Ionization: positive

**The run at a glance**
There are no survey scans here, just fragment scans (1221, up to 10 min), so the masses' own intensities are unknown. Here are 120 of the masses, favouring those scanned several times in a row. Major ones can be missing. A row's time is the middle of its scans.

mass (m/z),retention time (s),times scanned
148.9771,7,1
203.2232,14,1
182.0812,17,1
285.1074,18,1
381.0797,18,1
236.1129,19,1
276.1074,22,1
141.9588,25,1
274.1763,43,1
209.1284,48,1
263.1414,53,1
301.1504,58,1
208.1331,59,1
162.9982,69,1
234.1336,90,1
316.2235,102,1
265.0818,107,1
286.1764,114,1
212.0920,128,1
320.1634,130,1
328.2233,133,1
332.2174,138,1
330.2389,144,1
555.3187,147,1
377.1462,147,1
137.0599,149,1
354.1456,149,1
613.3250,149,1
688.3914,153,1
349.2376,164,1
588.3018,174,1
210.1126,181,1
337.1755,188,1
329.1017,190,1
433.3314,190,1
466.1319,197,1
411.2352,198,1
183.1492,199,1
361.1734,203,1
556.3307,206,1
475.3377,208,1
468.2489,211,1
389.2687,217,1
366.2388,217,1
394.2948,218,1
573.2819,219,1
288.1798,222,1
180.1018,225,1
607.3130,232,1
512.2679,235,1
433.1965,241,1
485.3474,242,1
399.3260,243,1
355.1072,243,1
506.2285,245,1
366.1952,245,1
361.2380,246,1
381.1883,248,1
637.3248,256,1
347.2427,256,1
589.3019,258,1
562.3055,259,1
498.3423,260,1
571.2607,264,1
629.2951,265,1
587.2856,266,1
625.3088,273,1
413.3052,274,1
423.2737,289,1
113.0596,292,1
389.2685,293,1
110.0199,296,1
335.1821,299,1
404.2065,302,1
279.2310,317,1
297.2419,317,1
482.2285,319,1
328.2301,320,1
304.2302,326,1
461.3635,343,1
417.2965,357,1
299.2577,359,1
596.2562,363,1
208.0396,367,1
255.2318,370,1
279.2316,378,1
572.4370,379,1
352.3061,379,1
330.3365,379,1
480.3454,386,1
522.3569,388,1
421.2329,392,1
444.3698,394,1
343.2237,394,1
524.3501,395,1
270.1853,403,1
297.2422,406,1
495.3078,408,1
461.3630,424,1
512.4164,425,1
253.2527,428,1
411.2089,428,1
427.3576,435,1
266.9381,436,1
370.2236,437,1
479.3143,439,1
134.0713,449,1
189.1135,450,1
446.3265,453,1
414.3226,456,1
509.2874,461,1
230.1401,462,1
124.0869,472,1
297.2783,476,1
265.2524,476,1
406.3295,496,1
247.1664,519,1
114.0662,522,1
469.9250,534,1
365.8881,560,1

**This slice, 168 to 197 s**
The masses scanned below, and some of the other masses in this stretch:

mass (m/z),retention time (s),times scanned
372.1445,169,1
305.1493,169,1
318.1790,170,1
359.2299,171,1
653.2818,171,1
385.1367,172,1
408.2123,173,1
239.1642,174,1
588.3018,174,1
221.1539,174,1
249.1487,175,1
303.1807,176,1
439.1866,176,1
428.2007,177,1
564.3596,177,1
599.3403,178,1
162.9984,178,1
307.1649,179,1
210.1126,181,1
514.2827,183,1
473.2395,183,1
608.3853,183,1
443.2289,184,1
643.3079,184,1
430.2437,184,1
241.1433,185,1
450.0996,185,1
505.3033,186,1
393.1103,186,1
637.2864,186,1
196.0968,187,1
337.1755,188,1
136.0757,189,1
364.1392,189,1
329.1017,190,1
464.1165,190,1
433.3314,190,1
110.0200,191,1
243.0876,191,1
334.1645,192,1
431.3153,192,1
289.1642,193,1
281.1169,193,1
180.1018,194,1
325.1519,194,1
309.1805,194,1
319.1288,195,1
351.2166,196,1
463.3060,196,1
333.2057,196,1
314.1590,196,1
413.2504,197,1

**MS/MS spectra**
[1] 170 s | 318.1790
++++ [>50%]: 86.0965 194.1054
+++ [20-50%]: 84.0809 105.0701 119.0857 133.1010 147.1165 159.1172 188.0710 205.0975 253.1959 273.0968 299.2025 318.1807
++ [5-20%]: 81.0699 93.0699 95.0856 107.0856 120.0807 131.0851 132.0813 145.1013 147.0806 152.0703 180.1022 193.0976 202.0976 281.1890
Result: By mass alone: 159.1172 C12H15+, 147.1165 C11H15+, 145.1013 C11H13+, 133.1010 C10H13+, 132.0813 C9H10N+, 131.0851 C10H11+, 120.0807 C8H10N+, 119.0857 C9H11+, 107.0856 C8H11+, 105.0701 C8H9+, 95.0856 C7H11+, 93.0699 C7H9+, 86.0965 C5H12N+, 84.0809 C5H10N+, 81.0699 C6H9+. No formula scored well. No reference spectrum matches.

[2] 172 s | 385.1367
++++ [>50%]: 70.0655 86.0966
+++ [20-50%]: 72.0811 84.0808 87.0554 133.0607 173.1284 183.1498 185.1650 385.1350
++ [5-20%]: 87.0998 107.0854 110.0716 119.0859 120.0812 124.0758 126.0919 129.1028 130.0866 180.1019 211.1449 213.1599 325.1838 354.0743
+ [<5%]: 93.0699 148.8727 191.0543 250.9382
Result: Likely formula C18H22N2O6 ([M+Na]+, ion C18H22N2NaO6+). This ion alone may not settle the call. Confidence 0.89.
Annotated peaks: 70.0655 C4H8N+; 72.0811 C4H10N+; 84.0808 C5H10N+; 86.0966 C5H12N+; 87.0554 C3H7N2O+; 93.0699 C7H9+; 107.0854 C8H11+; 119.0859 C9H11+; 120.0812 C8H10N+; 124.0758 C7H10NO+; 126.0919 C7H12NO+; 129.1028 C6H13N2O+; 130.0866 C6H12NO2+; 133.0607 C4H9N2O3+; 173.1284 C8H17N2O2+; 180.1019 C10H14NO2+; 183.1498 C10H19N2O+; 191.0543 C7H11O6+; 211.1449 C11H19N2O2+; 385.1350 C18H22N2NaO6+ (precursor)

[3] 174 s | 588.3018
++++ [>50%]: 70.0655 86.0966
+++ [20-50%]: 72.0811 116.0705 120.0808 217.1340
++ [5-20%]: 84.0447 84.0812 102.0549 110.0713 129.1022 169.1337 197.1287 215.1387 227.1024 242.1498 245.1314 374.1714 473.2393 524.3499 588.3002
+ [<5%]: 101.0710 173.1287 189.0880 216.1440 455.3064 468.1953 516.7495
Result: Likely formula C29H41N5O8 ([M+H]+, ion C29H42N5O8+). Confidence 0.98.
Possible structures for C29H41N5O8 [M+H]+ (probability): CC(C)C(N)C(=O)N1CCCC1C(=O)NC(Cc1ccccc1)C(=O)NC(CCC(=O)O)C(=O)N1CCCC1C(=O)O (in silico): 21%; none of these: 79%
Annotated peaks: 70.0655 C4H8N+; 72.0811 C4H10N+; 84.0447 C4H6NO+; 84.0812 C5H10N+; 86.0966 C5H12N+; 101.0710 C4H9N2O+; 102.0549 C4H8NO2+; 110.0713 C5H8N3+; 116.0705 C5H10NO2+; 120.0808 C8H10N+; 129.1022 C6H13N2O+; 169.1337 C9H17N2O+; 173.1287 C8H17N2O2+; 197.1287 C10H17N2O2+; 215.1387 C10H19N2O3+; 217.1340 C13H17N2O+; 227.1024 C10H15N2O4+; 242.1498 C11H20N3O3+; 374.1714 C19H24N3O5+; 473.2393 C24H33N4O6+; 588.3002 C29H42N5O8+ (precursor)

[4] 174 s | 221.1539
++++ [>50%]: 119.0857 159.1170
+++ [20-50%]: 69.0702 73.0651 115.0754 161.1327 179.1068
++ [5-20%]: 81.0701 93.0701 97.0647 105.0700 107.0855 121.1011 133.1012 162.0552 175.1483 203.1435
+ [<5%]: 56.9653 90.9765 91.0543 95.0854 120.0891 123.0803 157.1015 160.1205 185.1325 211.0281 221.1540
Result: The ion is C14H21O2+. Confidence 1.00.
Annotated peaks: 69.0702 C5H9+; 73.0651 C4H9O+; 81.0701 C6H9+; 93.0701 C7H9+; 95.0854 C7H11+; 97.0647 C6H9O+; 105.0700 C8H9+; 107.0855 C8H11+; 115.0754 C6H11O2+; 119.0857 C9H11+; 121.1011 C9H13+; 133.1012 C10H13+; 159.1170 C12H15+; 161.1327 C12H17+; 175.1483 C13H19+; 179.1068 C11H15O2+; 185.1325 C14H17+; 203.1435 C14H19O+; 221.1540 C14H21O2+ (precursor)

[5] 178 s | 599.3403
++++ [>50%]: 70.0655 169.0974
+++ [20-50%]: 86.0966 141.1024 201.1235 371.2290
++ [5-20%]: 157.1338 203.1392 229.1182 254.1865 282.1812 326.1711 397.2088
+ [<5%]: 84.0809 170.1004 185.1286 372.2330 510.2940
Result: Likely formula C27H46N6O9 ([M+H]+, ion C27H47N6O9+). Confidence 0.99. Likely class: Polypeptides.
Annotated peaks: 70.0655 C4H8N+; 86.0966 C5H12N+; 141.1024 C7H13N2O+; 157.1338 C8H17N2O+; 169.0974 C8H13N2O2+; 185.1286 C9H17N2O2+; 201.1235 C9H17N2O3+; 203.1392 C9H19N2O3+; 229.1182 C10H17N2O4+; 254.1865 C13H24N3O2+; 282.1812 C14H24N3O3+; 326.1711 C15H24N3O5+; 397.2088 C18H29N4O6+

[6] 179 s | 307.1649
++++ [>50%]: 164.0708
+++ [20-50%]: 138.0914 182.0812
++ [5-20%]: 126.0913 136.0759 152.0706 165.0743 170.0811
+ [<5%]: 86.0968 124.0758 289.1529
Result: The ion is C16H23N2O4+. Confidence 0.99.
Annotated peaks: 124.0758 C7H10NO+; 126.0913 C7H12NO+; 136.0759 C8H10NO+; 138.0914 C8H12NO+; 152.0706 C8H10NO2+; 164.0708 C9H10NO2+; 170.0811 C8H12NO3+; 182.0812 C9H12NO3+

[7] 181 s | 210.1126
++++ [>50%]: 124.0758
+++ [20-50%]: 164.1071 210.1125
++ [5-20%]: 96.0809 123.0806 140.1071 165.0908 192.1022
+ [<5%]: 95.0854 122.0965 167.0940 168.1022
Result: Likely formula C11H15NO3 ([M+H]+, ion C11H16NO3+). Confidence 0.78.
Annotated peaks: 95.0854 C7H11+; 96.0809 C6H10N+; 123.0806 C8H11O+; 124.0758 C7H10NO+; 140.1071 C8H14NO+; 164.1071 C10H14NO+; 165.0908 C10H13O2+; 192.1022 C11H14NO2+; 210.1125 C11H16NO3+ (precursor)

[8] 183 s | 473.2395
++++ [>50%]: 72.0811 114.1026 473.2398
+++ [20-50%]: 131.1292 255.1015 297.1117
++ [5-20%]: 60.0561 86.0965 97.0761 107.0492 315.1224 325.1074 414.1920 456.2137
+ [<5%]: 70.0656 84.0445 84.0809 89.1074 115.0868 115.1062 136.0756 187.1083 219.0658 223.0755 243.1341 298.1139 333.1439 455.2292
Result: Likely formula C24H32N4O6 ([M+H]+, ion C24H33N4O6+). Confidence 0.94.
Annotated peaks: 72.0811 C4H10N+; 86.0965 C5H12N+; 97.0761 C5H9N2+; 107.0492 C7H7O+; 114.1026 C5H12N3+; 115.0868 C5H11N2O+; 131.1292 C5H15N4+; 223.0755 C15H11O2+; 255.1015 C16H15O3+; 297.1117 C18H17O4+; 315.1224 C18H19O5+; 325.1074 C19H17O5+; 333.1439 C17H21N2O5+; 414.1920 C23H28NO6+; 456.2137 C24H30N3O6+; 473.2398 C24H33N4O6+ (precursor)

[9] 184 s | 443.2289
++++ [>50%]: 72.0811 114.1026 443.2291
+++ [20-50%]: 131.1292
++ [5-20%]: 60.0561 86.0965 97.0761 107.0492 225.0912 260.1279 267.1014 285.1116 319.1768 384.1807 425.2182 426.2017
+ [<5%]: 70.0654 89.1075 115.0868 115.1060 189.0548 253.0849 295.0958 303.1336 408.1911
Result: Likely formula C23H30N4O5 ([M+H]+, ion C23H31N4O5+). Confidence 0.99.
Annotated peaks: 72.0811 C4H10N+; 86.0965 C5H12N+; 97.0761 C5H9N2+; 107.0492 C7H7O+; 114.1026 C5H12N3+; 131.1292 C5H15N4+; 225.0912 C15H13O2+; 260.1279 C15H18NO3+; 267.1014 C17H15O3+; 285.1116 C17H17O4+; 295.0958 C18H15O4+; 303.1336 C16H19N2O4+; 319.1768 C16H23N4O3+; 384.1807 C22H26NO5+; 425.2182 C23H29N4O4+; 426.2017 C23H28N3O5+; 443.2291 C23H31N4O5+ (precursor)

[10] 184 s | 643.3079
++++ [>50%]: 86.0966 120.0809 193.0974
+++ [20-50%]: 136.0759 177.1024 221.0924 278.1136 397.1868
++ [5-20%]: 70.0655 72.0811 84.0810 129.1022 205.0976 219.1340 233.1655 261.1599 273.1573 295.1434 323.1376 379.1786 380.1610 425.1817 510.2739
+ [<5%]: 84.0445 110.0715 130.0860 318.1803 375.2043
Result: Likely formula C31H42N6O9 ([M+H]+, ion C31H43N6O9+). Confidence 0.98. Likely class: Polypeptides.
Annotated peaks: 70.0655 C4H8N+; 72.0811 C4H10N+; 84.0810 C5H10N+; 86.0966 C5H12N+; 120.0809 C8H10N+; 129.1022 C6H13N2O+; 136.0759 C8H10NO+; 177.1024 C10H13N2O+; 193.0974 C10H13N2O2+; 205.0976 C11H13N2O2+; 219.1340 C9H19N2O4+; 221.0924 C11H13N2O3+; 233.1655 C14H21N2O+; 261.1599 C15H21N2O2+; 278.1136 C13H16N3O4+; 295.1434 C18H19N2O2+; 380.1610 C21H22N3O4+

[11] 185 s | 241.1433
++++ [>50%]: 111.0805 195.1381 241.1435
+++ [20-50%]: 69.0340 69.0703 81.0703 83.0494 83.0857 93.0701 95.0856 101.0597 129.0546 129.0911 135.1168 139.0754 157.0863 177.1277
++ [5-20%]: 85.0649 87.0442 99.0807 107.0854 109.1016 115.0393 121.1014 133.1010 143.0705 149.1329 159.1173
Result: Likely formula C13H20O4 ([M+H]+, ion C13H21O4+). Confidence 0.90.
Annotated peaks: 69.0340 C4H5O+; 69.0703 C5H9+; 81.0703 C6H9+; 83.0494 C5H7O+; 83.0857 C6H11+; 85.0649 C5H9O+; 87.0442 C4H7O2+; 93.0701 C7H9+; 95.0856 C7H11+; 99.0807 C6H11O+; 101.0597 C5H9O2+; 107.0854 C8H11+; 109.1016 C8H13+; 111.0805 C7H11O+; 115.0393 C5H7O3+; 121.1014 C9H13+; 129.0546 C6H9O3+; 129.0911 C7H13O2+; 133.1010 C10H13+; 135.1168 C10H15+; 139.0754 C8H11O2+; 143.0705 C7H11O3+; 149.1329 C11H17+; 157.0863 C8H13O3+; 159.1173 C12H15+; 177.1277 C12H17O+; 195.1381 C12H19O2+; 241.1435 C13H21O4+ (precursor)

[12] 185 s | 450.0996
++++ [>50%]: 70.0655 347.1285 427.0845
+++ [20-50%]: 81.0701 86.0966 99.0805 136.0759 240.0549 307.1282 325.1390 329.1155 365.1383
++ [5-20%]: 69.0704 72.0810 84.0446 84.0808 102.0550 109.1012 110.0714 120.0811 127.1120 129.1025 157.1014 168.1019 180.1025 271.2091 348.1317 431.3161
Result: By mass alone: 157.1014 C12H13+, 136.0759 C8H10NO+, 129.1025 C6H13N2O+, 127.1120 C8H15O+, 120.0811 C8H10N+, 110.0714 C5H8N3+, 109.1012 C8H13+, 102.0550 C4H8NO2+, 99.0805 C6H11O+, 86.0966 C5H12N+, 84.0808 C5H10N+, 84.0446 C4H6NO+, 81.0701 C6H9+, 72.0810 C4H10N+, 70.0655 C4H8N+, 69.0704 C5H9+. No formula scored well. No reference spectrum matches.

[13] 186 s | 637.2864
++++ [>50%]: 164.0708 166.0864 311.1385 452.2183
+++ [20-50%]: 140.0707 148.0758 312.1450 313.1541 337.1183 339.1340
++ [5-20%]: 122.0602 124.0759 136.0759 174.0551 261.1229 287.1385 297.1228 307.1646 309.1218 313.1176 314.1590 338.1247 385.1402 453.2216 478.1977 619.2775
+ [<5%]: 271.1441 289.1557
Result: Likely formula C33H40N4O9 ([M+H]+, ion C33H41N4O9+). Confidence 0.91. Likely class: Tetrapyrroles and derivatives.
Possible structures for C33H40N4O9 [M+H]+ (probability): CC1=C(CCC(=O)O)C(=Cc2[nH]c(CC3NC(=O)C(C(O)CO)=C3C)c(C)c2CCC(=O)O)N=C1C=C1NC(=O)C(C)=C1CCO (in silico): 6%; Cc1c(C=O)[nH]c(Cc2[nH]c3c(c2C)C(=O)C(C(=O)O)C3c2[nH]c(CC3NC(=O)C(CO)C3C)c(C)c2CCC(=O)O)c1CCO (in silico): 5%; none of these: 89%
Annotated peaks: 122.0602 C7H8NO+; 124.0759 C7H10NO+; 136.0759 C8H10NO+; 140.0707 C7H10NO2+; 148.0758 C9H10NO+; 164.0708 C9H10NO2+; 166.0864 C9H12NO2+; 174.0551 C10H8NO2+; 261.1229 C14H17N2O3+; 271.1441 C16H19N2O2+; 287.1385 C16H19N2O3+; 289.1557 C16H21N2O3+; 297.1228 C17H17N2O3+; 307.1646 C16H23N2O4+; 311.1385 C18H19N2O3+; 312.1450 C15H22NO6+; 313.1176 C17H17N2O4+; 313.1541 C18H21N2O3+; 337.1183 C19H17N2O4+; 338.1247 C16H20NO7+; 339.1340 C19H19N2O4+; 385.1402 C20H21N2O6+; 452.2183 C25H30N3O5+; 478.1977 C26H28N3O6+; 619.2775 C33H39N4O8+

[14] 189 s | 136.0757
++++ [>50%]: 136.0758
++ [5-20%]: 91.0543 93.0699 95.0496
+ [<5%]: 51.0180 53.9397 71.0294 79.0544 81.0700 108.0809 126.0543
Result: The ion is C8H10NO+. Possibly formed in the source. Confidence 1.00.
Annotated peaks: 79.0544 C6H7+; 81.0700 C6H9+; 91.0543 C7H7+; 93.0699 C7H9+; 95.0496 C6H7O+; 108.0809 C7H10N+; 136.0758 C8H10NO+ (precursor)

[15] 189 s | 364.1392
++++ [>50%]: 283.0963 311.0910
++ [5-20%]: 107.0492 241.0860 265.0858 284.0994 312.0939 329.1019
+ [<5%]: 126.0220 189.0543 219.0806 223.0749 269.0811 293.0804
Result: Likely formula C18H18O7 ([M+NH4]+, ion C18H22NO7+). Confidence 0.99.
Annotated peaks: 107.0492 C7H7O+; 223.0749 C15H11O2+; 241.0860 C15H13O3+; 265.0858 C17H13O3+; 283.0963 C17H15O4+; 293.0804 C18H13O4+; 311.0910 C18H15O5+; 329.1019 C18H17O6+

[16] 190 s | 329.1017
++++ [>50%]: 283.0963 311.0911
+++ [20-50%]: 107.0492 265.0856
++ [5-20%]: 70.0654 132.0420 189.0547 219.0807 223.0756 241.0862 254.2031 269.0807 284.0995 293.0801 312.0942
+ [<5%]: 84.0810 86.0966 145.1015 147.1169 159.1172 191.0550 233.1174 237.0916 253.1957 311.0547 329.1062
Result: Elutes with scan 15, and the two masses fit one molecule, C18H18O7, as [M+NH4]+ there and [M+H-H2O]+ here. The ion is then C18H17O6+.
Annotated peaks: 107.0492 C7H7O+; 145.1015 C11H13+; 189.0547 C11H9O3+; 219.0807 C16H11O+; 223.0756 C15H11O2+; 241.0862 C15H13O3+; 265.0856 C17H13O3+; 269.0807 C16H13O4+; 283.0963 C17H15O4+; 293.0801 C18H13O4+; 311.0911 C18H15O5+; 329.1062 C18H17O6+ (precursor)

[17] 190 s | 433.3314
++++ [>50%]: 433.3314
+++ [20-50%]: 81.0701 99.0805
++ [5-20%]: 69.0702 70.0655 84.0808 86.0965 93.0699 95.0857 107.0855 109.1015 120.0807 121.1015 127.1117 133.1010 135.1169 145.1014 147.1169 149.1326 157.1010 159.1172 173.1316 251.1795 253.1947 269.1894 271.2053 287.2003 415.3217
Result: Level 4: C27H45O4+.
Annotated peaks: 69.0702 C5H9+; 81.0701 C6H9+; 93.0699 C7H9+; 95.0857 C7H11+; 99.0805 C6H11O+; 107.0855 C8H11+; 109.1015 C8H13+; 121.1015 C9H13+; 127.1117 C8H15O+; 133.1010 C10H13+; 135.1169 C10H15+; 145.1014 C11H13+; 147.1169 C11H15+; 149.1326 C11H17+; 157.1010 C12H13+; 159.1172 C12H15+; 271.2053 C19H27O+; 287.2003 C19H27O2+; 415.3217 C27H43O3+; 433.3314 C27H45O4+ (precursor)

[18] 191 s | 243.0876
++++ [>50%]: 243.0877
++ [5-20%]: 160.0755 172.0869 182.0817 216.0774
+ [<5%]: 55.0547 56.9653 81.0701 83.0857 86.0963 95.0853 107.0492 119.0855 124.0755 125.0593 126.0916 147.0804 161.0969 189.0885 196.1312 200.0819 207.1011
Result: lumichrome, Cc1cc2nc3[nH]c(=O)[nH]c(=O)c3nc2cc1C or a close isomer (C12H10N4O2, [M+H]+). Confidence 0.91.
Possible structures for C12H10N4O2 [M+H]+ (probability): lumichrome, Cc1cc2nc3[nH]c(=O)[nH]c(=O)c3nc2cc1C: 45%; Cc1cc2nc3[nH]c(=O)c(=O)[nH]c3nc2cc1C: 4%; Cc1cc(C)c2nc3c(=O)[nH][nH]c(=O)c3nc2c1: 3%; none of these: 48%
Annotated peaks: 55.0547 C4H7+; 107.0492 C7H7O+; 119.0855 C9H11+; 147.0804 C10H11O+; 160.0755 C10H10NO+; 172.0869 C10H10N3+; 200.0819 C11H10N3O+; 216.0774 C11H10N3O2+; 243.0877 C12H11N4O2+ (precursor)

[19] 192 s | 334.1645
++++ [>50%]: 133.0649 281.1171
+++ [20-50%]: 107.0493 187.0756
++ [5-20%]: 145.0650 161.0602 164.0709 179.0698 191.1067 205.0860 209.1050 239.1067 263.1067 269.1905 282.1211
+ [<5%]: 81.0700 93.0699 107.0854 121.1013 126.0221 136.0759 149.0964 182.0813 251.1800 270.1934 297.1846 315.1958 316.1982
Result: Likely formula C18H20O5 ([M+NH4]+, ion C18H24NO5+). Confidence 0.95.
Annotated peaks: 107.0493 C7H7O+; 121.1013 C9H13+; 133.0649 C9H9O+; 145.0650 C10H9O+; 161.0602 C10H9O2+; 164.0709 C9H10NO2+; 179.0698 C10H11O3+; 187.0756 C12H11O2+; 191.1067 C12H15O2+; 205.0860 C12H13O3+; 239.1067 C16H15O2+; 263.1067 C18H15O2+; 281.1171 C18H17O3+

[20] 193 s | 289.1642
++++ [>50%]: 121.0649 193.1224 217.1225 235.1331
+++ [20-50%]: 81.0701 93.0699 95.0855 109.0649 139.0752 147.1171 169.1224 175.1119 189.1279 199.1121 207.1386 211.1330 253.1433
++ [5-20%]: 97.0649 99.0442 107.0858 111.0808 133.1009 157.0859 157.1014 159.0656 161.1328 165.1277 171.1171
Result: Likely formula C14H24O6 ([M+H]+, ion C14H25O6+). Confidence 0.99.
Possible structures for C14H24O6 [M+H]+ (probability): 3,10-dihydroxy-4,9-dimethyldodec-6-enedioic acid, CC(CC=CCC(C)C(O)CC(=O)O)C(O)CC(=O)O: 30%; none of these: 70%
Annotated peaks: 81.0701 C6H9+; 93.0699 C7H9+; 95.0855 C7H11+; 97.0649 C6H9O+; 99.0442 C5H7O2+; 107.0858 C8H11+; 109.0649 C7H9O+; 111.0808 C7H11O+; 121.0649 C8H9O+; 133.1009 C10H13+; 139.0752 C8H11O2+; 147.1171 C11H15+; 157.0859 C8H13O3+; 157.1014 C12H13+; 159.0656 C7H11O4+; 161.1328 C12H17+; 165.1277 C11H17O+; 169.1224 C10H17O2+; 171.1171 C13H15+; 175.1119 C12H15O+; 189.1279 C13H17O+; 193.1224 C12H17O2+; 199.1121 C14H15O+; 207.1386 C13H19O2+; 211.1330 C12H19O3+; 217.1225 C14H17O2+; 235.1331 C14H19O3+; 253.1433 C14H21O4+

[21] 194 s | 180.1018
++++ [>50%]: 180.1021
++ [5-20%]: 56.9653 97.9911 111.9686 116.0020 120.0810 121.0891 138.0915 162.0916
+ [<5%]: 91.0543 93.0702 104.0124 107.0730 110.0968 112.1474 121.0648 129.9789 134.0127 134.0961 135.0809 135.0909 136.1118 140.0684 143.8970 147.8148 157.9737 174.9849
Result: The ion is C10H14NO2+. Confidence 0.99.
Annotated peaks: 91.0543 C7H7+; 93.0702 C7H9+; 110.0968 C7H12N+; 120.0810 C8H10N+; 121.0648 C8H9O+; 121.0891 C8H11N+•; 134.0961 C9H12N+; 135.0809 C9H11O+; 136.1118 C9H14N+; 138.0915 C8H12NO+; 162.0916 C10H12NO+; 180.1021 C10H14NO2+ (precursor)

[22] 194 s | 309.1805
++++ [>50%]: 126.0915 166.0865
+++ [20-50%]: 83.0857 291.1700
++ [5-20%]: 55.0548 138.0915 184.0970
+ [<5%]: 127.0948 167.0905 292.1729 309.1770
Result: Level 4: C16H24N2O4 | [M+H]+.
Annotated peaks: 55.0548 C4H7+; 83.0857 C6H11+; 126.0915 C7H12NO+; 138.0915 C8H12NO+; 166.0865 C9H12NO2+; 184.0970 C9H14NO3+; 291.1700 C16H23N2O3+

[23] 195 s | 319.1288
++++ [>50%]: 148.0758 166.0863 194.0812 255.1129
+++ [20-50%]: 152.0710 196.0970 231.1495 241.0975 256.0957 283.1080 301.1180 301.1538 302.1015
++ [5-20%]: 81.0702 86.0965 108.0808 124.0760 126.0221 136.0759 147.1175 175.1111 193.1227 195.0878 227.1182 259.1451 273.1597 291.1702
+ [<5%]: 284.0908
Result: Likely formula C16H18N2O5 ([M+H]+, ion C16H19N2O5+). Confidence 0.89.
Possible structures for C16H18N2O5 [M+H]+ (probability): C=CC1=C(C)C(=O)NC1(O)C=C1NC(=O)C(CCC(=O)O)=C1C: 10%; C=CC1=C(C)C(O)(C=C2NC(=O)C(CCC(=O)O)=C2C)NC1=O: 4%; none of these: 86%
Annotated peaks: 81.0702 C6H9+; 86.0965 C5H12N+; 108.0808 C7H10N+; 124.0760 C7H10NO+; 136.0759 C8H10NO+; 147.1175 C11H15+; 148.0758 C9H10NO+; 152.0710 C8H10NO2+; 166.0863 C9H12NO2+; 175.1111 C12H15O+; 193.1227 C12H17O2+; 194.0812 C10H12NO3+; 196.0970 C10H14NO3+; 227.1182 C14H15N2O+; 231.1495 C14H19N2O+; 241.0975 C14H13N2O2+; 255.1129 C15H15N2O2+; 283.1080 C16H15N2O3+; 284.0908 C16H14NO4+; 301.1180 C16H17N2O4+; 302.1015 C16H16NO5+

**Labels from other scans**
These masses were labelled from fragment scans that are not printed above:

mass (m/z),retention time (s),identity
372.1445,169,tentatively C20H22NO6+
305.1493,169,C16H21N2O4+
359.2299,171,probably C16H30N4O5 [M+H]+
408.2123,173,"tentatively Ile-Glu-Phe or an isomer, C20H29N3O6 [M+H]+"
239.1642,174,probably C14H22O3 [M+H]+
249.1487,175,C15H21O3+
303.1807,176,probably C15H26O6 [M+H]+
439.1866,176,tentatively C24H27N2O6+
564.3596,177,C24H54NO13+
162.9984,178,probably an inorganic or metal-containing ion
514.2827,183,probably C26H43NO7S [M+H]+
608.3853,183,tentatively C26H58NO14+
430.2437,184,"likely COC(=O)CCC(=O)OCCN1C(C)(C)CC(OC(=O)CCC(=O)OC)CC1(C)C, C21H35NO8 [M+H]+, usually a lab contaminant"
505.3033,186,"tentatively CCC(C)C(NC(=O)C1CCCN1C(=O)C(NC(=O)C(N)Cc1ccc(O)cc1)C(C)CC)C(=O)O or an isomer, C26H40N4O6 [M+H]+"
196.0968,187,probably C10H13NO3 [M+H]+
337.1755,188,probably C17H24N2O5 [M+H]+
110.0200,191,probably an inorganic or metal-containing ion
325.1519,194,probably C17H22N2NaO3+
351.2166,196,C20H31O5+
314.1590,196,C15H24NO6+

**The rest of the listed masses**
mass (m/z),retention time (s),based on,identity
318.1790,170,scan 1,unknown
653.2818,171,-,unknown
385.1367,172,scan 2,probably C18H22N2O6 [M+Na]+
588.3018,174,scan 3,probably C29H41N5O8 [M+H]+
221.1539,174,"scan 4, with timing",probably [M+H-H2O]+ of the molecule that gives 239.1642 (C14H22O3)
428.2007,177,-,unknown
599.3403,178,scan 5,probably C27H46N6O9 [M+H]+
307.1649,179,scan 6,C16H23N2O4+
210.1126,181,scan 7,probably C11H15NO3 [M+H]+
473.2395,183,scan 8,probably C24H32N4O6 [M+H]+
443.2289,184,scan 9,probably C23H30N4O5 [M+H]+
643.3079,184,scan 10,probably C31H42N6O9 [M+H]+
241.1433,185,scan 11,probably C13H20O4 [M+H]+
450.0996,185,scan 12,unknown
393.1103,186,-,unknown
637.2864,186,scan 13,probably C33H40N4O9 [M+H]+
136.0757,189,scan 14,C8H10NO+
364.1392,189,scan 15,probably C18H18O7 [M+NH4]+
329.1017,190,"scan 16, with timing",probably [M+H-H2O]+ of the molecule that gives 364.1392 (C18H18O7)
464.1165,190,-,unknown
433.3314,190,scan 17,C27H45O4+
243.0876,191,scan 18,"lumichrome or an isomer, C12H10N4O2 [M+H]+"
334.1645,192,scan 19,probably C18H20O5 [M+NH4]+
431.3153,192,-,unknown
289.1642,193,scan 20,probably C14H24O6 [M+H]+
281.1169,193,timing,probably [M+H-2H2O]+ of the molecule that gives 334.1645 (C18H20O5)
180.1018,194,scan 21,C10H14NO2+
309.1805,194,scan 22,probably C16H24N2O4 [M+H]+
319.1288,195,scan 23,probably C16H18N2O5 [M+H]+
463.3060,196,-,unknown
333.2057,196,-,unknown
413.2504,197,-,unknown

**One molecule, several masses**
- At 174 s, 2 masses probably come from one molecule, C14H22O3: 239.1642 [M+H]+ and 221.1539 [M+H-H2O]+.
- At 189 s, 2 masses probably come from one molecule, C18H18O7: 364.1392 [M+NH4]+ and 329.1017 [M+H-H2O]+.
- At 192 s, 2 masses probably come from one molecule, C18H20O5: 334.1645 [M+NH4]+ and 281.1169 [M+H-2H2O]+.